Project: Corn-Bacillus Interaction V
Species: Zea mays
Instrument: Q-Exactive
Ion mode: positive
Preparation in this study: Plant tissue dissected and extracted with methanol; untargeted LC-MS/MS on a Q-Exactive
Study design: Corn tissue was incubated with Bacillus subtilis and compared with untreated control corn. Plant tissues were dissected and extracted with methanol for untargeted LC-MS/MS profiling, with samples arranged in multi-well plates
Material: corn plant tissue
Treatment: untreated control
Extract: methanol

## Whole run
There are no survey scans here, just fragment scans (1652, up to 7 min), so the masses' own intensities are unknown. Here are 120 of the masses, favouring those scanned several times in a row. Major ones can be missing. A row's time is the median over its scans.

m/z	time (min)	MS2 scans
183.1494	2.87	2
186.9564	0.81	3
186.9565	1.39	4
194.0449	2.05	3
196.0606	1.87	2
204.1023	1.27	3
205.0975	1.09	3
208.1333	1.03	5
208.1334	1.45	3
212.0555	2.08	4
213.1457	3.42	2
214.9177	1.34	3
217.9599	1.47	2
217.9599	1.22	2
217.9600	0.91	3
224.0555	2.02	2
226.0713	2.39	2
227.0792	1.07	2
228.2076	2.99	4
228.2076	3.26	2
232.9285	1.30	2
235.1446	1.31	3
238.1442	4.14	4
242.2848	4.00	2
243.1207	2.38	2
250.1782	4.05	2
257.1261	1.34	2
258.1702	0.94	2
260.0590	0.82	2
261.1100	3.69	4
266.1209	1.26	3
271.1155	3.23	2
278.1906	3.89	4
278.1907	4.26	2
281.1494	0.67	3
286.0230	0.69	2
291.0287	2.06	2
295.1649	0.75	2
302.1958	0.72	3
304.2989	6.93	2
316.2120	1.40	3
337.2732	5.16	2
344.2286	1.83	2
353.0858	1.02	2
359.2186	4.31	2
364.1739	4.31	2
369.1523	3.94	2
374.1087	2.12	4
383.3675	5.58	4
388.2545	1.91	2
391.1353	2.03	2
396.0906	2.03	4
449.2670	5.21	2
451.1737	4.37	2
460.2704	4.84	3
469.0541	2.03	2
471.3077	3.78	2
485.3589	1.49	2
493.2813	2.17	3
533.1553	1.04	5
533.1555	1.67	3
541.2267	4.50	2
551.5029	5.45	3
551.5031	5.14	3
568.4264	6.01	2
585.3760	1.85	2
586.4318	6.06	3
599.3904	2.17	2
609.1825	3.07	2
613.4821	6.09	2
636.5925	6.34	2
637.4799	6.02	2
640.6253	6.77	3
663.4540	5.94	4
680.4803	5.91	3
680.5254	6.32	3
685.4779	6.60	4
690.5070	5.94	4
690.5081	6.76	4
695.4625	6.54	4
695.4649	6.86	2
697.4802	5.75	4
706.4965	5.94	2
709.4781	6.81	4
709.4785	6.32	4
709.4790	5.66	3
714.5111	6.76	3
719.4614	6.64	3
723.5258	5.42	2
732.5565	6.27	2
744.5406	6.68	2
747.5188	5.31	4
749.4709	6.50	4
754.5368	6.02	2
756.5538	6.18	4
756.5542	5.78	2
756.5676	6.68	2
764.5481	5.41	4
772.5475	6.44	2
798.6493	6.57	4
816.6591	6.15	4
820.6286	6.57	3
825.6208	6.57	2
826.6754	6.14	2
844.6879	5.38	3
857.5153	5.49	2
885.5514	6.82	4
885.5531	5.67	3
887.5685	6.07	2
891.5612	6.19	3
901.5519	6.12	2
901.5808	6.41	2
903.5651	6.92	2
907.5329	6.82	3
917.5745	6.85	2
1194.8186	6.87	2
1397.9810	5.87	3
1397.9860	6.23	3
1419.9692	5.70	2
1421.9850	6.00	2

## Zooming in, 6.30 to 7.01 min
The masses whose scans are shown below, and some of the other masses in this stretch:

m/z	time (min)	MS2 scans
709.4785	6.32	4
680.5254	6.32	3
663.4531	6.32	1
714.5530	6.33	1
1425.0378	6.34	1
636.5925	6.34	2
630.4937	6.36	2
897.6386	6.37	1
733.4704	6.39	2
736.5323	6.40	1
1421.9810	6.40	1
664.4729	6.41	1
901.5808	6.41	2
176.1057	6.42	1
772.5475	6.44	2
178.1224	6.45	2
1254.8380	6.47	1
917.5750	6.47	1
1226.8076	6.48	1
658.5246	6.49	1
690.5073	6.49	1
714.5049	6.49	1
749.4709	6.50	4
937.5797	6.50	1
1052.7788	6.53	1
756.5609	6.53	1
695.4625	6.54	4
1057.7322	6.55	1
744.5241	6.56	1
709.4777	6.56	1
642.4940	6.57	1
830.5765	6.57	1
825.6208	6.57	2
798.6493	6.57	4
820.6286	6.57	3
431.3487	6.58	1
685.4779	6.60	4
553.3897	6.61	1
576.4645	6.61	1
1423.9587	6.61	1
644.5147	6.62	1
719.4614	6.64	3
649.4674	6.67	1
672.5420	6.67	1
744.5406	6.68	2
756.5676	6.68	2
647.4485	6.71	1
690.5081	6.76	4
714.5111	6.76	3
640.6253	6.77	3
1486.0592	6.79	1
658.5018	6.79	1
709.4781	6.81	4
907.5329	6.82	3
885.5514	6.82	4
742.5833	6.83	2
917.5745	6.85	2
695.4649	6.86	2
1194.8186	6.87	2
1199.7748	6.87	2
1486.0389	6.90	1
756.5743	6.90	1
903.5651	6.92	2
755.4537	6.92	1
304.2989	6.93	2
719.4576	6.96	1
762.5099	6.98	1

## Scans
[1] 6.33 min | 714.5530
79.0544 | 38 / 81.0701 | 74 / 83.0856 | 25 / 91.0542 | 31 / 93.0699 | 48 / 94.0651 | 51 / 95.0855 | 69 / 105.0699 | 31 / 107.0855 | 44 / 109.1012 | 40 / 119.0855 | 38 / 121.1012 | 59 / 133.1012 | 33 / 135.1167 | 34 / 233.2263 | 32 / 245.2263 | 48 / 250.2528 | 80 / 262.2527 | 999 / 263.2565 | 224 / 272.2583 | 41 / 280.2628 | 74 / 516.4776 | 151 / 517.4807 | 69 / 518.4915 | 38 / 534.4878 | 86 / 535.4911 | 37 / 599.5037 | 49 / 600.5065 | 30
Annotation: Tentatively the lipid HexCer 34:2;O3 (C40H75NO9, [M+H]+). Confidence 0.51.
Peak assignments: 81.0701: C6H9+ | 93.0699: C7H9+ | 94.0651: C6H8N+ | 95.0855: C7H11+ | 107.0855: C8H11+ | 109.1012: C8H13+ | 121.1012: C9H13+ | 245.2263: C18H29+ | 250.2528: C17H32N+ | 262.2527: C18H32N+ | 272.2583: C16H34NO2+ | 280.2628: C18H34NO+ | 516.4776: C34H62NO2+ | 534.4878: C34H64NO3+ | 599.5037: C39H67O4+

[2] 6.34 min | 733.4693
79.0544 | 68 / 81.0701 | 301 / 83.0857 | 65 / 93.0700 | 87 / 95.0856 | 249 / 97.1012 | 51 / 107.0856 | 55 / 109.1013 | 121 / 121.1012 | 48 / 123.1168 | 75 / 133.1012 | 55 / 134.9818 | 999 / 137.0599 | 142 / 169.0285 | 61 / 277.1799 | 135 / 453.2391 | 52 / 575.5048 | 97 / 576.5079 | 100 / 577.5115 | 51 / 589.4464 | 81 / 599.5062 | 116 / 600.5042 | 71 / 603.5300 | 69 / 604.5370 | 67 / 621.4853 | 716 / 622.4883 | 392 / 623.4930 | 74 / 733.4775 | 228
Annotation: By mass alone: 133.1012 C10H13+, 123.1168 C9H15+, 109.1013 C8H13+, 107.0856 C8H11+, 97.1012 C7H13+, 95.0856 C7H11+, 93.0700 C7H9+, 83.0857 C6H11+, 81.0701 C6H9+, 79.0544 C6H7+.

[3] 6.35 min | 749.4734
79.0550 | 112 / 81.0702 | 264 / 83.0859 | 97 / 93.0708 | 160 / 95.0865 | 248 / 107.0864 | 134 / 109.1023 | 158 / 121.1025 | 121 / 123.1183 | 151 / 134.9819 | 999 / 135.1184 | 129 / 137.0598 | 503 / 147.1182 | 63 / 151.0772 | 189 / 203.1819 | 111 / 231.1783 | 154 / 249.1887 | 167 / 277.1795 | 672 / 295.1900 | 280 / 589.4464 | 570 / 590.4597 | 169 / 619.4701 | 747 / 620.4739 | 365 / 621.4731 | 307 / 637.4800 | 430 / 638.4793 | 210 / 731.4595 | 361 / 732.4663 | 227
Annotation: Ion formula probably C40H71NaO9P+. Another ion of the same compound would help confirm this. Confidence 0.83.
Peak assignments: 79.0550: C6H7+ | 81.0702: C6H9+ | 83.0859: C6H11+ | 93.0708: C7H9+ | 95.0865: C7H11+ | 107.0864: C8H11+ | 134.9819: CH5NaO4P+ | 137.0598: C8H9O2+ | 277.1795: C17H25O3+ | 295.1900: C17H27O4+ | 731.4595: C40H69NaO8P+ | 732.4663: C40H70NaO8P+•

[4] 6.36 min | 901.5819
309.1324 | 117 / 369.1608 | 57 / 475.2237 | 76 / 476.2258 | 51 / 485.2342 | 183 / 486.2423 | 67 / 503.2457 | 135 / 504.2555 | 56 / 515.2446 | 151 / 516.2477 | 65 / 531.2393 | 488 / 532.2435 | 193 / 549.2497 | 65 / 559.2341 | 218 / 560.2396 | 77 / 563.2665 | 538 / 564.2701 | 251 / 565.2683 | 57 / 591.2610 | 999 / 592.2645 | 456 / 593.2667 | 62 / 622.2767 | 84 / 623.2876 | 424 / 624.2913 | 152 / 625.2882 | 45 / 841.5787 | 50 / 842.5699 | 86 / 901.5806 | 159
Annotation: C56H77N4O6+; most likely C56H76N4O6 as [M+H]+. No structure assigned. Confidence 0.74.
Peak assignments: 309.1324: C16H21O6+ | 369.1608: C24H21N2O2+ | 475.2237: C28H31N2O5+ | 486.2423: C34H32NO2+ | 504.2555: C34H34NO3+ | 531.2393: C33H31N4O3+ | 549.2497: C33H33N4O4+ | 559.2341: C34H31N4O4+ | 563.2665: C34H35N4O4+ | 591.2610: C35H35N4O5+ | 623.2876: C36H39N4O6+ | 901.5806: C56H77N4O6+ (precursor)
Candidates for C56H76N4O6 [M+H]+, with the chance of each: 0.19 C=CC1=C(C)C2=NC1=CC1=NC(=CC3=C(C)C4=C(O)C(OC)(C(=O)OC)C(=C5NC(=C2)C(C)C5CCC(=O)OCC=C(C)CCCC(C)CCCC(C)CCCC(C)C)C4=N3)C(CC)=C1C | 0.81 not listed

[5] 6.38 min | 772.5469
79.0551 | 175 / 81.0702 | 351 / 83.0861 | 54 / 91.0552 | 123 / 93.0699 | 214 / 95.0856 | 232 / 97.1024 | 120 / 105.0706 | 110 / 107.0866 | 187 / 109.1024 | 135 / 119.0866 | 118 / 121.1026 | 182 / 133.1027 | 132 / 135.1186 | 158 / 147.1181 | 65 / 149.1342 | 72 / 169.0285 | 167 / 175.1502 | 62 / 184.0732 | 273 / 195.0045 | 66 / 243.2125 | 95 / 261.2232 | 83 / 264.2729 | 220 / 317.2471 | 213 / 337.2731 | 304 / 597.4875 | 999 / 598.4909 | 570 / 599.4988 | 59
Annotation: Ion formula probably C42H79NO9P+. Another ion of the same compound would help confirm this. Confidence 0.58.
Peak assignments: 79.0551: C6H7+ | 81.0702: C6H9+ | 83.0861: C6H11+ | 91.0552: C7H7+ | 93.0699: C7H9+ | 95.0856: C7H11+ | 105.0706: C8H9+ | 184.0732: C5H15NO4P+ | 195.0045: C5H8O6P+ | 317.2471: C21H33O2+ | 337.2731: C21H37O3+

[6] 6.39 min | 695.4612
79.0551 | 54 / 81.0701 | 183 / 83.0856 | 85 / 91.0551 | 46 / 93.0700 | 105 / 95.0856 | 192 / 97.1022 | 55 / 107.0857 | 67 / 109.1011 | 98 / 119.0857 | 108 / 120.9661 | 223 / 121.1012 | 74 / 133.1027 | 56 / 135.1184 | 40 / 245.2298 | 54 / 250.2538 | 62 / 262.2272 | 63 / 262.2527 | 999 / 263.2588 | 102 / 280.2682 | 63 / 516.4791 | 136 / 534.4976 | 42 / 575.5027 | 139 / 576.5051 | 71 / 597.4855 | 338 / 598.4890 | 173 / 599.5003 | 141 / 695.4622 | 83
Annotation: Ion formula probably C37H69NaO8P+.

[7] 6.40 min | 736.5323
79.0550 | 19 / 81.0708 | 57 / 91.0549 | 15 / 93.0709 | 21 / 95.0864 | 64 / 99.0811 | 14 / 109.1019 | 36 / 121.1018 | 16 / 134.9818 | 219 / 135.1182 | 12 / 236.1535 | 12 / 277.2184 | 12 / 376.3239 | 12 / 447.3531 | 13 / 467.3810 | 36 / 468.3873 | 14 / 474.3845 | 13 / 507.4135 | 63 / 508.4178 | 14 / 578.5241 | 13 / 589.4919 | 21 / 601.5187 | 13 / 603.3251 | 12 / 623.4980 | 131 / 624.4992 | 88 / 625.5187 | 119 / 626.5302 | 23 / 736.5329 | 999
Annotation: Comes out with scan 1, and together they fit one molecule, C40H75NO9, as [M+H]+ there and [M+Na]+ here. The ion is then C40H75NNaO9+.
Peak assignments: 79.0550: C6H7+ | 81.0708: C6H9+ | 91.0549: C7H7+ | 93.0709: C7H9+ | 95.0864: C7H11+ | 99.0811: C6H11O+ | 109.1019: C8H13+ | 121.1018: C9H13+ | 625.5187: C39H70NaO4+ | 736.5329: C40H75NNaO9+ (precursor)

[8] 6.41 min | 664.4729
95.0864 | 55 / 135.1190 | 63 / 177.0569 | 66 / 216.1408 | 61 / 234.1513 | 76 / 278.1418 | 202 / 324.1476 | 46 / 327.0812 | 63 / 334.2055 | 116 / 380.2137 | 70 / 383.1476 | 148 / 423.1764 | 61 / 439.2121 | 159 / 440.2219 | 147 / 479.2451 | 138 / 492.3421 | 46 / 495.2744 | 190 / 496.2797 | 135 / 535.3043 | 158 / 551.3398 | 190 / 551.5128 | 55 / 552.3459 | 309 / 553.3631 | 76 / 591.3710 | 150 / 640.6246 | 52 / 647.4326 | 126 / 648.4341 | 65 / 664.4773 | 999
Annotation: By mass alone: 95.0864 C7H11+.

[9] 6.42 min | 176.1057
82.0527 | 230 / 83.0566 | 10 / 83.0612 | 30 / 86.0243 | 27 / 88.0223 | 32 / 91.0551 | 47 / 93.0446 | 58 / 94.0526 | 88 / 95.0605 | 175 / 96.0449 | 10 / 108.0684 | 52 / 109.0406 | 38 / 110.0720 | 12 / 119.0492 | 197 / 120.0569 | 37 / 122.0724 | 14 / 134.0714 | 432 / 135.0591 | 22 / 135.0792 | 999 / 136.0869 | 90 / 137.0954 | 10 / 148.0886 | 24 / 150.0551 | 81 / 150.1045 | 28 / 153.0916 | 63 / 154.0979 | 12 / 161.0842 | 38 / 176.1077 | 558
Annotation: By mass alone: 136.0869 C7H10N3+.

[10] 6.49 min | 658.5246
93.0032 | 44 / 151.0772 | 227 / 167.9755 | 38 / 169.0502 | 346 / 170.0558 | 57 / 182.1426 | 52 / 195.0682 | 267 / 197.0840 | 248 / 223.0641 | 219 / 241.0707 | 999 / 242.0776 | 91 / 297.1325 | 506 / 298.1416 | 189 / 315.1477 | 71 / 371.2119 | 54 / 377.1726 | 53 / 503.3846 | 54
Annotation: Ion formula probably C37H72NO8+. Confidence 0.55.
Peak assignments: 169.0502: C8H9O4+ | 195.0682: C13H9NO+• | 197.0840: C13H11NO+• | 241.0707: C11H13O6+ | 297.1325: C15H21O6+ | 298.1416: C15H22O6+•

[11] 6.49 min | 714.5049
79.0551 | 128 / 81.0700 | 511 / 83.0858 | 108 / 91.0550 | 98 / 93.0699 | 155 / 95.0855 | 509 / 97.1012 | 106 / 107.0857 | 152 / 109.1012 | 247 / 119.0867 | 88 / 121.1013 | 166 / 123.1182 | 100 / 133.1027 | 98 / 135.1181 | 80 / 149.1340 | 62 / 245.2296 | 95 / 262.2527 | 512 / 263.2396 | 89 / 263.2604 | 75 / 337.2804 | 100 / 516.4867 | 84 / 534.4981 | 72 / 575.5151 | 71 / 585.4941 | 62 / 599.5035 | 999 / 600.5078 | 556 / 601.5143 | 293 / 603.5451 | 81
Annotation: Ion formula probably C39H73NO8P+. Confidence 0.70.
Peak assignments: 79.0551: C6H7+ | 81.0700: C6H9+ | 83.0858: C6H11+ | 91.0550: C7H7+ | 93.0699: C7H9+ | 95.0855: C7H11+ | 97.1012: C7H13+ | 107.0857: C8H11+ | 109.1012: C8H13+ | 121.1013: C9H13+ | 262.2527: C18H32N+

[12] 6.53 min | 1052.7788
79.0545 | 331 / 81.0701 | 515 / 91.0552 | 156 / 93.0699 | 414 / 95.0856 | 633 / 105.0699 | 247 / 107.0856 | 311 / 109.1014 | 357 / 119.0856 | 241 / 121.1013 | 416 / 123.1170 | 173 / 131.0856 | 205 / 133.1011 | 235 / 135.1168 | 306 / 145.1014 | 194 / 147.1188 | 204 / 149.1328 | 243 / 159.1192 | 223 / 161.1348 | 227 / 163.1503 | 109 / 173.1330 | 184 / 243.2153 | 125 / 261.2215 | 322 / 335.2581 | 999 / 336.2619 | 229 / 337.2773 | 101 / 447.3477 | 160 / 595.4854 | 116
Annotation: By mass alone: 173.1330 C13H17+, 149.1328 C11H17+, 145.1014 C11H13+, 135.1168 C10H15+, 133.1011 C10H13+, 131.0856 C10H11+, 123.1170 C9H15+, 121.1013 C9H13+, 119.0856 C9H11+, 109.1014 C8H13+, 107.0856 C8H11+, 105.0699 C8H9+, 95.0856 C7H11+, 93.0699 C7H9+, 81.0701 C6H9+, 79.0545 C6H7+.

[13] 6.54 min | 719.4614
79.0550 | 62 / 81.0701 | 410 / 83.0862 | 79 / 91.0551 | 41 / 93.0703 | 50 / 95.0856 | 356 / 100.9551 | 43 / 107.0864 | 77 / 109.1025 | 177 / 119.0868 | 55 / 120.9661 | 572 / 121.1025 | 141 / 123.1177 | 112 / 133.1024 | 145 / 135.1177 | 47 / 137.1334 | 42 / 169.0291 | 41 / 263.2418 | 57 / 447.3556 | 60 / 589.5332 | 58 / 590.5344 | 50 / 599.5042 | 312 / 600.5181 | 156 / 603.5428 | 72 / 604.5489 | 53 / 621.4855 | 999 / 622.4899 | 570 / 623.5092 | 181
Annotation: Ion formula probably C39H69NaO8P+. Confidence 0.55.
Peak assignments: 79.0550: C6H7+ | 81.0701: C6H9+ | 83.0862: C6H11+ | 91.0551: C7H7+ | 93.0703: C7H9+ | 95.0856: C7H11+ | 107.0864: C8H11+ | 123.1177: C9H15+ | 135.1177: C10H15+ | 137.1334: C10H17+ | 599.5042: C37H68NaO4+ | 621.4855: C39H66NaO4+

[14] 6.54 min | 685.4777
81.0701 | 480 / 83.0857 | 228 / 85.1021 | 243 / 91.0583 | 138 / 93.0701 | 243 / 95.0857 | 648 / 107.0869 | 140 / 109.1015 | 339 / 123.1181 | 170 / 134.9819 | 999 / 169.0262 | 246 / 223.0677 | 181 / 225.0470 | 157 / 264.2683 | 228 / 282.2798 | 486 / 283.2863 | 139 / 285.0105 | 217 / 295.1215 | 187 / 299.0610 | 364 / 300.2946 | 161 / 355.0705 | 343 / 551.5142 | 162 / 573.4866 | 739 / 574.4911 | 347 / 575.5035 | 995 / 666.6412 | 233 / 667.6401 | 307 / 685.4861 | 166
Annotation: C36H71NaO8P+; most likely C36H71O8P as [M+Na]+. No structure assigned. Confidence 0.77.
Peak assignments: 81.0701: C6H9+ | 83.0857: C6H11+ | 85.1021: C6H13+ | 93.0701: C7H9+ | 95.0857: C7H11+ | 109.1015: C8H13+ | 134.9819: CH5NaO4P+ | 573.4866: C35H66NaO4+ | 575.5035: C35H68NaO4+ | 685.4861: C36H71NaO8P+ (precursor)

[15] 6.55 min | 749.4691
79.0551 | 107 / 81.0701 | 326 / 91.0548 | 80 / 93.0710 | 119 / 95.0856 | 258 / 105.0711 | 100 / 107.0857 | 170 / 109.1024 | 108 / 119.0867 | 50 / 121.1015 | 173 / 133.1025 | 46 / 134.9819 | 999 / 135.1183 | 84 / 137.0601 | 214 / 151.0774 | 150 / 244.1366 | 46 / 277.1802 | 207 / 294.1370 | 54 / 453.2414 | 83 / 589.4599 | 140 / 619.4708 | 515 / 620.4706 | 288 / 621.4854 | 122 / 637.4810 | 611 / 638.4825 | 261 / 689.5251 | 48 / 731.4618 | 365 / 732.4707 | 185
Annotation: By mass alone: 121.1015 C9H13+, 107.0857 C8H11+, 95.0856 C7H11+, 91.0548 C7H7+, 81.0701 C6H9+, 79.0551 C6H7+.

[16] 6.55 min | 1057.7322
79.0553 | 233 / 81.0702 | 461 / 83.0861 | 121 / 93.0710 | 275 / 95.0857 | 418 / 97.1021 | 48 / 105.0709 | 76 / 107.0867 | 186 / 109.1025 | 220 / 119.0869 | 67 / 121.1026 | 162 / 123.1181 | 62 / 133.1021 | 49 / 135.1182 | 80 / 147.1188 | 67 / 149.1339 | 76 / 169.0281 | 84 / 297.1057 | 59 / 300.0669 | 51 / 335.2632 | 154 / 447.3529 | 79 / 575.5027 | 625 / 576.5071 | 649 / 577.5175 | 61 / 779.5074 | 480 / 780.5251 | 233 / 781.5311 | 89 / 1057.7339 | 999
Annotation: By mass alone: 133.1021 C10H13+, 97.1021 C7H13+, 95.0857 C7H11+, 83.0861 C6H11+, 81.0702 C6H9+.

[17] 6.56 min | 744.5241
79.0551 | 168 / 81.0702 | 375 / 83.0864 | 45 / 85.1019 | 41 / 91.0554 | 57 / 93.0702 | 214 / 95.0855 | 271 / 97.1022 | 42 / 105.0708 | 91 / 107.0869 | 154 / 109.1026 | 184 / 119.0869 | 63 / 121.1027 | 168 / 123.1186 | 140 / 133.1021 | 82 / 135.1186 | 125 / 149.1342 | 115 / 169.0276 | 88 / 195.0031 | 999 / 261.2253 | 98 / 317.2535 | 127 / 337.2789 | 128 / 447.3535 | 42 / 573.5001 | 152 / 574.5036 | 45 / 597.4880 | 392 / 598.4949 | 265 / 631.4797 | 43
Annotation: By mass alone: 133.1021 C10H13+, 105.0708 C8H9+, 95.0855 C7H11+, 93.0702 C7H9+, 81.0702 C6H9+, 79.0551 C6H7+.

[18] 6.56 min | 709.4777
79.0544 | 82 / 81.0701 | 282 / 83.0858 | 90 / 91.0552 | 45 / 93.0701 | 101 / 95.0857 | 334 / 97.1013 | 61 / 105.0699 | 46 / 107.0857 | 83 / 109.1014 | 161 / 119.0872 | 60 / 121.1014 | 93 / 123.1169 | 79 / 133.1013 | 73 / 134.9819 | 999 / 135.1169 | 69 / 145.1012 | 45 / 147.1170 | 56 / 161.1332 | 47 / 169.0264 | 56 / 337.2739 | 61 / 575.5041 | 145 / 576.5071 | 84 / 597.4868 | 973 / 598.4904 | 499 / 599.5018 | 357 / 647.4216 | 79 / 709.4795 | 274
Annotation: C38H71NaO8P+; most likely C38H71O8P as [M+Na]+. No structure assigned. Confidence 0.93. Likely class: Glycerophospholipids.
Peak assignments: 79.0544: C6H7+ | 81.0701: C6H9+ | 83.0858: C6H11+ | 91.0552: C7H7+ | 93.0701: C7H9+ | 95.0857: C7H11+ | 97.1013: C7H13+ | 105.0699: C8H9+ | 107.0857: C8H11+ | 109.1014: C8H13+ | 121.1014: C9H13+ | 123.1169: C9H15+ | 133.1013: C10H13+ | 134.9819: CH5NaO4P+ | 135.1169: C10H15+ | 145.1012: C11H13+ | 147.1170: C11H15+ | 161.1332: C12H17+ | 337.2739: C21H37O3+ | 598.4904: C37H67NaO4+• | 599.5018: C37H68NaO4+ | 709.4795: C38H71NaO8P+ (precursor)

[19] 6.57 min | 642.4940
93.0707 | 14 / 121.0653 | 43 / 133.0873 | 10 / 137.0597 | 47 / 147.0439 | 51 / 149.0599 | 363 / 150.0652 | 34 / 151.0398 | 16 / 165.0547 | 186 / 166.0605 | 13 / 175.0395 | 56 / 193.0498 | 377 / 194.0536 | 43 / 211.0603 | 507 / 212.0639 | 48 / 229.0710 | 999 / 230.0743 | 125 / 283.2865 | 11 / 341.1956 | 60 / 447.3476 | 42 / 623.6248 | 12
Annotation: Ion formula probably C36H68NO8+. Confidence 0.67.
Peak assignments: 121.0653: C8H9O+ | 137.0597: C8H9O2+ | 147.0439: C9H7O2+ | 149.0599: C9H9O2+ | 165.0547: C9H9O3+ | 175.0395: C10H7O3+ | 193.0498: C10H9O4+ | 211.0603: C10H11O5+ | 229.0710: C10H13O6+ | 341.1956: C18H29O6+
Candidates for C36H64O8 [M+NH4]+, with the chance of each: 0.11 CC(C)CCCCCCCCCCOC(=O)C1CC(C(=O)O)C(C(=O)O)CC1C(=O)OCCCCCCCCCCC(C)C | 0.89 not listed

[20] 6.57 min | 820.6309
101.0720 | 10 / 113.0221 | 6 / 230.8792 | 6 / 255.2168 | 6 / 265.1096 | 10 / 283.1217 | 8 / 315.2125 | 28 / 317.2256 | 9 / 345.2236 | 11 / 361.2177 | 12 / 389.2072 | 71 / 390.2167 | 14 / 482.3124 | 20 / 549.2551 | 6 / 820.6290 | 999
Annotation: Probably HexCer 40:2;O3, C46H87NO9, as [M+Na]+. Another ion of the same compound would help confirm this. Confidence 0.73.
Peak assignments: 265.1096: C17H15NO2+• | 283.1217: C17H17NO3+• | 315.2125: C24H27+ | 345.2236: C16H34NaO6+ | 361.2177: C25H29O2+ | 482.3124: C26H44NO7+ | 820.6290: C46H87NNaO9+ (precursor)

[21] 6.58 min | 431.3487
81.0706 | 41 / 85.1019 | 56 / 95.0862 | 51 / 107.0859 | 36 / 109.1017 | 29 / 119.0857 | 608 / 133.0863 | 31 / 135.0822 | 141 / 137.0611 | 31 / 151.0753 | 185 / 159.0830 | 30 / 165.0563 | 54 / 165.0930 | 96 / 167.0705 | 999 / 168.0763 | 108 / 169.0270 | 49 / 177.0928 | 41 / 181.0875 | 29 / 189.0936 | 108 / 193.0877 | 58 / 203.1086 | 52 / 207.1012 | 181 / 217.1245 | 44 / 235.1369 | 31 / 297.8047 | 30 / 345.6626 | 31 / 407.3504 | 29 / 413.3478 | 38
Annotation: By mass alone: 119.0857 C9H11+, 95.0862 C7H11+, 85.1019 C6H13+. Tentative formulas, best first: C23H47N2O5+ 0.26.

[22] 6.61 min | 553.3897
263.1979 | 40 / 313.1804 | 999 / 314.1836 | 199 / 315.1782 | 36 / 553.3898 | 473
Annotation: C30H58NaO5S+; most likely C30H58O5S as [M+Na]+. No structure assigned. Confidence 0.71.
Peak assignments: 263.1979: C15H28NaO2+ | 313.1804: C15H30NaO3S+ | 553.3898: C30H58NaO5S+ (precursor)
Candidates for C30H58O5S [M+Na]+, with the chance of each: 0.37 Didodecyl 3,3'-sulphinylbispropionate, CCCCCCCCCCCCOC(=O)CC[S+]([O-])CCC(=O)OCCCCCCCCCCCC | 0.63 not listed

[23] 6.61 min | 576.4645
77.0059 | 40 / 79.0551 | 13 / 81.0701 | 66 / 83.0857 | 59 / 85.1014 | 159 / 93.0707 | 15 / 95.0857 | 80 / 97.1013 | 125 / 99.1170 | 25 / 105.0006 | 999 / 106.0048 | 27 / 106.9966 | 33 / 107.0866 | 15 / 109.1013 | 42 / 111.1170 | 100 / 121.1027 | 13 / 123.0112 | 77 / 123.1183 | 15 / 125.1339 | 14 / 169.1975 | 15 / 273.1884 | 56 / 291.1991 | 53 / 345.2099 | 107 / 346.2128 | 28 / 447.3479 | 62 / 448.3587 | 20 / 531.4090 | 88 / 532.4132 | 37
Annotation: C32H66NO5S+; most likely C32H62O5S as [M+NH4]+. No structure assigned. Confidence 0.81. Likely class: Carboxylic acids and derivatives.
Peak assignments: 77.0059: C2H5OS+ | 81.0701: C6H9+ | 83.0857: C6H11+ | 85.1014: C6H13+ | 95.0857: C7H11+ | 97.1013: C7H13+ | 105.0006: C3H5O2S+ | 109.1013: C8H13+ | 111.1170: C8H15+ | 123.0112: C3H7O3S+ | 273.1884: C15H29O2S+ | 291.1991: C15H31O3S+ | 531.4090: C30H59O5S+
Candidates for C32H62O5S [M+NH4]+, with the chance of each: 0.19 CCCCCCCCCCCCCCOC(=O)CCS(=O)CCC(=O)OCCCCCCCCCCCC (in silico) | 0.81 not listed

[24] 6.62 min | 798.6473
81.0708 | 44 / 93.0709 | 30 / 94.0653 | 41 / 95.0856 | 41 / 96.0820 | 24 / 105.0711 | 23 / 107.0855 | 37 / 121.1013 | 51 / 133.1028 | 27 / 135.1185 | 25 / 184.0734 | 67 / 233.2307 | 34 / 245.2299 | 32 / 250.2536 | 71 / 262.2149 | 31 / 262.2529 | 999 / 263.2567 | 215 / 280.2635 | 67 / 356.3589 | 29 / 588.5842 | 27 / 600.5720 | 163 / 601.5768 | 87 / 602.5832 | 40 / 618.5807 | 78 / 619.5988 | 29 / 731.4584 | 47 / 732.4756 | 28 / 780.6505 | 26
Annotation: Appears at about the same time as scan 20, and the two masses fit one molecule, C46H87NO9, as [M+Na]+ there and [M+H]+ here. Tentatively the lipid HexCer 40:2;O3 (C46H87NO9, [M+H]+). Confidence 0.50.
Peak assignments: 81.0708: C6H9+ | 94.0653: C6H8N+ | 95.0856: C7H11+ | 121.1013: C9H13+ | 250.2536: C17H32N+ | 262.2529: C18H32N+ | 280.2635: C18H34NO+ | 600.5720: C40H74NO2+ | 601.5768: C37H77O5+ | 618.5807: C40H76NO3+

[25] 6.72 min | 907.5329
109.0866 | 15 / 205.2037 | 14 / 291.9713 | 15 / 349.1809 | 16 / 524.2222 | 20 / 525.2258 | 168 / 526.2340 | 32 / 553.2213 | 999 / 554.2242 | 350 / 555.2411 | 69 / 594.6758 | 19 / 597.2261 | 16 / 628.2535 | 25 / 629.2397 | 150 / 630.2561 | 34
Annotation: Ion formula probably C55H72N4NaO6+. Confidence 0.51.
Peak assignments: 555.2411: C35H31N4O3+
Candidates for C55H72N4O6 [M+Na]+, with the chance of each: 0.13 Pheophytin-b, C=Cc1c(C)c2cc3nc(c4c5[nH]c(cc6nc(cc1[nH]2)C(C=O)=C6CC)c(C)c5C(=O)C4C(=O)OC)C(CCC(=O)OCC=C(C)CCCC(C)CCCC(C)CCCC(C)C)C3C | 0.87 not listed

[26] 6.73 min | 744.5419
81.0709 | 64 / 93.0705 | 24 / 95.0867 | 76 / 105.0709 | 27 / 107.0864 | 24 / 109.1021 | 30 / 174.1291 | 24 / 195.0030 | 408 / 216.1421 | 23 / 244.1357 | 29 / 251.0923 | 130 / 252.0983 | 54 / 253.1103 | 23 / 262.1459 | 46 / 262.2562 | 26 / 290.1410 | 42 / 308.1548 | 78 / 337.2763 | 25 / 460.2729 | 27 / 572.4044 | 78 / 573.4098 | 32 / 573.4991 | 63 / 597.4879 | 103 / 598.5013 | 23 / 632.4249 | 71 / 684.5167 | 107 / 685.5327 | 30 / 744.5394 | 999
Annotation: By mass alone: 109.1021 C8H13+, 107.0864 C8H11+, 93.0705 C7H9+.

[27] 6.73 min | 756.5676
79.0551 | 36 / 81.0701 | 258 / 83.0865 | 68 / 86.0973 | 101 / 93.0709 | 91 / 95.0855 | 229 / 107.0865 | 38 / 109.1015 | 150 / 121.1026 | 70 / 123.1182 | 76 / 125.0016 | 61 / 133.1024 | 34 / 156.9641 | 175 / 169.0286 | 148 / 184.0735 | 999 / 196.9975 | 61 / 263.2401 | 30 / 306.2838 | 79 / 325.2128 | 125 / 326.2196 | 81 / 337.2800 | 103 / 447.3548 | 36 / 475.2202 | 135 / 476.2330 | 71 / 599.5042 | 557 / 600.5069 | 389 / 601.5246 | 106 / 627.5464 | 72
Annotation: By mass alone: 109.1015 C8H13+, 95.0855 C7H11+, 86.0973 C5H12N+, 83.0865 C6H11+, 81.0701 C6H9+.

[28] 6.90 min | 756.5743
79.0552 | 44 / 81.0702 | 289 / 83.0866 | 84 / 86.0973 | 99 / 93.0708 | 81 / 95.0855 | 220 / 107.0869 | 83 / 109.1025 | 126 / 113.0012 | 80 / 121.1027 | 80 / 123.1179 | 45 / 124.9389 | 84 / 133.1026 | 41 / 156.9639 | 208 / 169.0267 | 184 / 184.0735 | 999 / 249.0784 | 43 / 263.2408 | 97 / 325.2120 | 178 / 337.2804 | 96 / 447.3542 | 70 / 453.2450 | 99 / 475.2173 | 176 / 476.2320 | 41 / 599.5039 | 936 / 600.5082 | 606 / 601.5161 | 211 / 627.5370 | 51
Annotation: By mass alone: 95.0855 C7H11+, 93.0708 C7H9+, 86.0973 C5H12N+, 81.0702 C6H9+.

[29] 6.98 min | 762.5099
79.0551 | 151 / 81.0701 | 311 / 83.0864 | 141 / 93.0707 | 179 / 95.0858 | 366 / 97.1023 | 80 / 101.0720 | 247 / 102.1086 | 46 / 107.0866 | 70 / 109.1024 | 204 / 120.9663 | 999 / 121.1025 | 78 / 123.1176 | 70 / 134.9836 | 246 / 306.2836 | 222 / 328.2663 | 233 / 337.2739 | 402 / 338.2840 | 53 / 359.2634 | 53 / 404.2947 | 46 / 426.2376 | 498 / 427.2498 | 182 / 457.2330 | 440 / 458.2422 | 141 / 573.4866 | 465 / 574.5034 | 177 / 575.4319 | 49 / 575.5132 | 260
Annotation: Ion formula probably C41H74NNaO8P+. Another ion of the same compound would help confirm this. Confidence 0.81.
Peak assignments: 79.0551: C6H7+ | 81.0701: C6H9+ | 83.0864: C6H11+ | 93.0707: C7H9+ | 95.0858: C7H11+ | 107.0866: C8H11+ | 123.1176: C9H15+ | 134.9836: C3H4O4P+ | 337.2739: C21H37O3+ | 338.2840: C24H36N+ | 426.2376: C20H38NNaO5P+ | 427.2498: C22H38NO5P+• | 458.2422: C24H38NNaO4P+

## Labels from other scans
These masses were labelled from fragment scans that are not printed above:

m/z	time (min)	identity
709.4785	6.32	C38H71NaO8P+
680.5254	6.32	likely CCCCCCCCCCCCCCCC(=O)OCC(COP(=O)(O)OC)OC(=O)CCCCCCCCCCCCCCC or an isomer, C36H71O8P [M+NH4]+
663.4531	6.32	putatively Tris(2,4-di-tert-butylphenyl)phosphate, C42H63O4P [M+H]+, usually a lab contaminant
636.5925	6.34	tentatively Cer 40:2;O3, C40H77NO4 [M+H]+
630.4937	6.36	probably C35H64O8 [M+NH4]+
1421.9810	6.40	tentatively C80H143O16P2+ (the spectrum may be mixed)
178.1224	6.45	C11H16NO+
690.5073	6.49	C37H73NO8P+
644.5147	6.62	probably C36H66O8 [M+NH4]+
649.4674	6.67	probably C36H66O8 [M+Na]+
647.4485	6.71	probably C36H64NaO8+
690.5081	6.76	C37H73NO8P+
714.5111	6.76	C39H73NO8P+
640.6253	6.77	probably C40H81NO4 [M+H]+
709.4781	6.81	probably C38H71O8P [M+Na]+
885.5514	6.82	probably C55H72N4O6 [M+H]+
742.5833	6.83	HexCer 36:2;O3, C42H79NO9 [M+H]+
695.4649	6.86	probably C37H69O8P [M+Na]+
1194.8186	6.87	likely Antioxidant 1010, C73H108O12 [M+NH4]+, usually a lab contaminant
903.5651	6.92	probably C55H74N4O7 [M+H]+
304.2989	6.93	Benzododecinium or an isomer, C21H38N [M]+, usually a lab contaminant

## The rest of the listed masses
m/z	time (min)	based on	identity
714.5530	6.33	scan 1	tentatively HexCer 34:2;O3, C40H75NO9 [M+H]+
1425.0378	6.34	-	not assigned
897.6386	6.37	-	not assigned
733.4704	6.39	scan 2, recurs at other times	not assigned (perhaps background, or a peak's tail)
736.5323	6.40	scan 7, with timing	probably [M+Na]+ of the molecule that gives 714.5530 (tentatively HexCer 34:2;O3)
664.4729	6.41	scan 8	not assigned
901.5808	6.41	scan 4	probably C56H76N4O6 [M+H]+
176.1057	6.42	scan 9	not assigned
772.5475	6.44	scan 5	tentatively C42H79NO9P+
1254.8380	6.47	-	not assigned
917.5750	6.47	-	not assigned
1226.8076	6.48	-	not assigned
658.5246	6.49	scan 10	tentatively C37H72NO8+
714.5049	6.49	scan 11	tentatively C39H73NO8P+
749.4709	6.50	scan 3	tentatively C40H71NaO9P+
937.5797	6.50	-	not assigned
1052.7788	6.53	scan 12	not assigned
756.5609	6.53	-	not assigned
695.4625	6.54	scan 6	tentatively C37H69NaO8P+
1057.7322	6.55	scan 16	not assigned
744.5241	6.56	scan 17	not assigned
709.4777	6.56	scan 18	probably C38H71O8P [M+Na]+
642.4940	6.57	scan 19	tentatively C36H68NO8+
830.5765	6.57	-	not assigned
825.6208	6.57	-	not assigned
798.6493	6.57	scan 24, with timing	probably [M+H]+ of the molecule that gives 820.6286 (likely HexCer 40:2;O3)
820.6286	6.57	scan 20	likely HexCer 40:2;O3, C46H87NO9 [M+Na]+
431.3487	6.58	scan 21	not assigned
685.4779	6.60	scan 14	probably C36H71O8P [M+Na]+
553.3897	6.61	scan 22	probably C30H58O5S [M+Na]+
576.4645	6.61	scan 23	probably C32H62O5S [M+NH4]+
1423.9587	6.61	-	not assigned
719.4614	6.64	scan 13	tentatively C39H69NaO8P+
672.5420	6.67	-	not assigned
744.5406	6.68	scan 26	not assigned
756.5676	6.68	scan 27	not assigned
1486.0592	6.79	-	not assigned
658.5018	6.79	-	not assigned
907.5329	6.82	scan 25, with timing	probably [M+Na]+ of the molecule that gives 885.5514 (C55H72N4O6)
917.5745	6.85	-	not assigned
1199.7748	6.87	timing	probably [M+Na]+ of the molecule that gives 1194.8186 (likely Antioxidant 1010), usually a lab contaminant
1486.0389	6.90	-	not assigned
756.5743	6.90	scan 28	not assigned
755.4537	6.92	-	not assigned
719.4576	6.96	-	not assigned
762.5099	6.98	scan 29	tentatively C41H74NNaO8P+

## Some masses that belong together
- At 6.33 min, 2 masses probably come from one molecule, tentatively HexCer 34:2;O3 (C40H75NO9): 714.5530 [M+H]+ and 736.5323 [M+Na]+.
- At 6.57 min, 2 masses probably come from one molecule, likely HexCer 40:2;O3 (C46H87NO9): 820.6286 [M+Na]+ and 798.6493 [M+H]+.
- At 6.82 min, 2 masses probably come from one molecule, C55H72N4O6: 885.5514 [M+H]+ and 907.5329 [M+Na]+.
- At 6.87 min, 2 masses probably come from one molecule, likely Antioxidant 1010 (C73H108O12), usually a lab contaminant: 1194.8186 [M+NH4]+ and 1199.7748 [M+Na]+.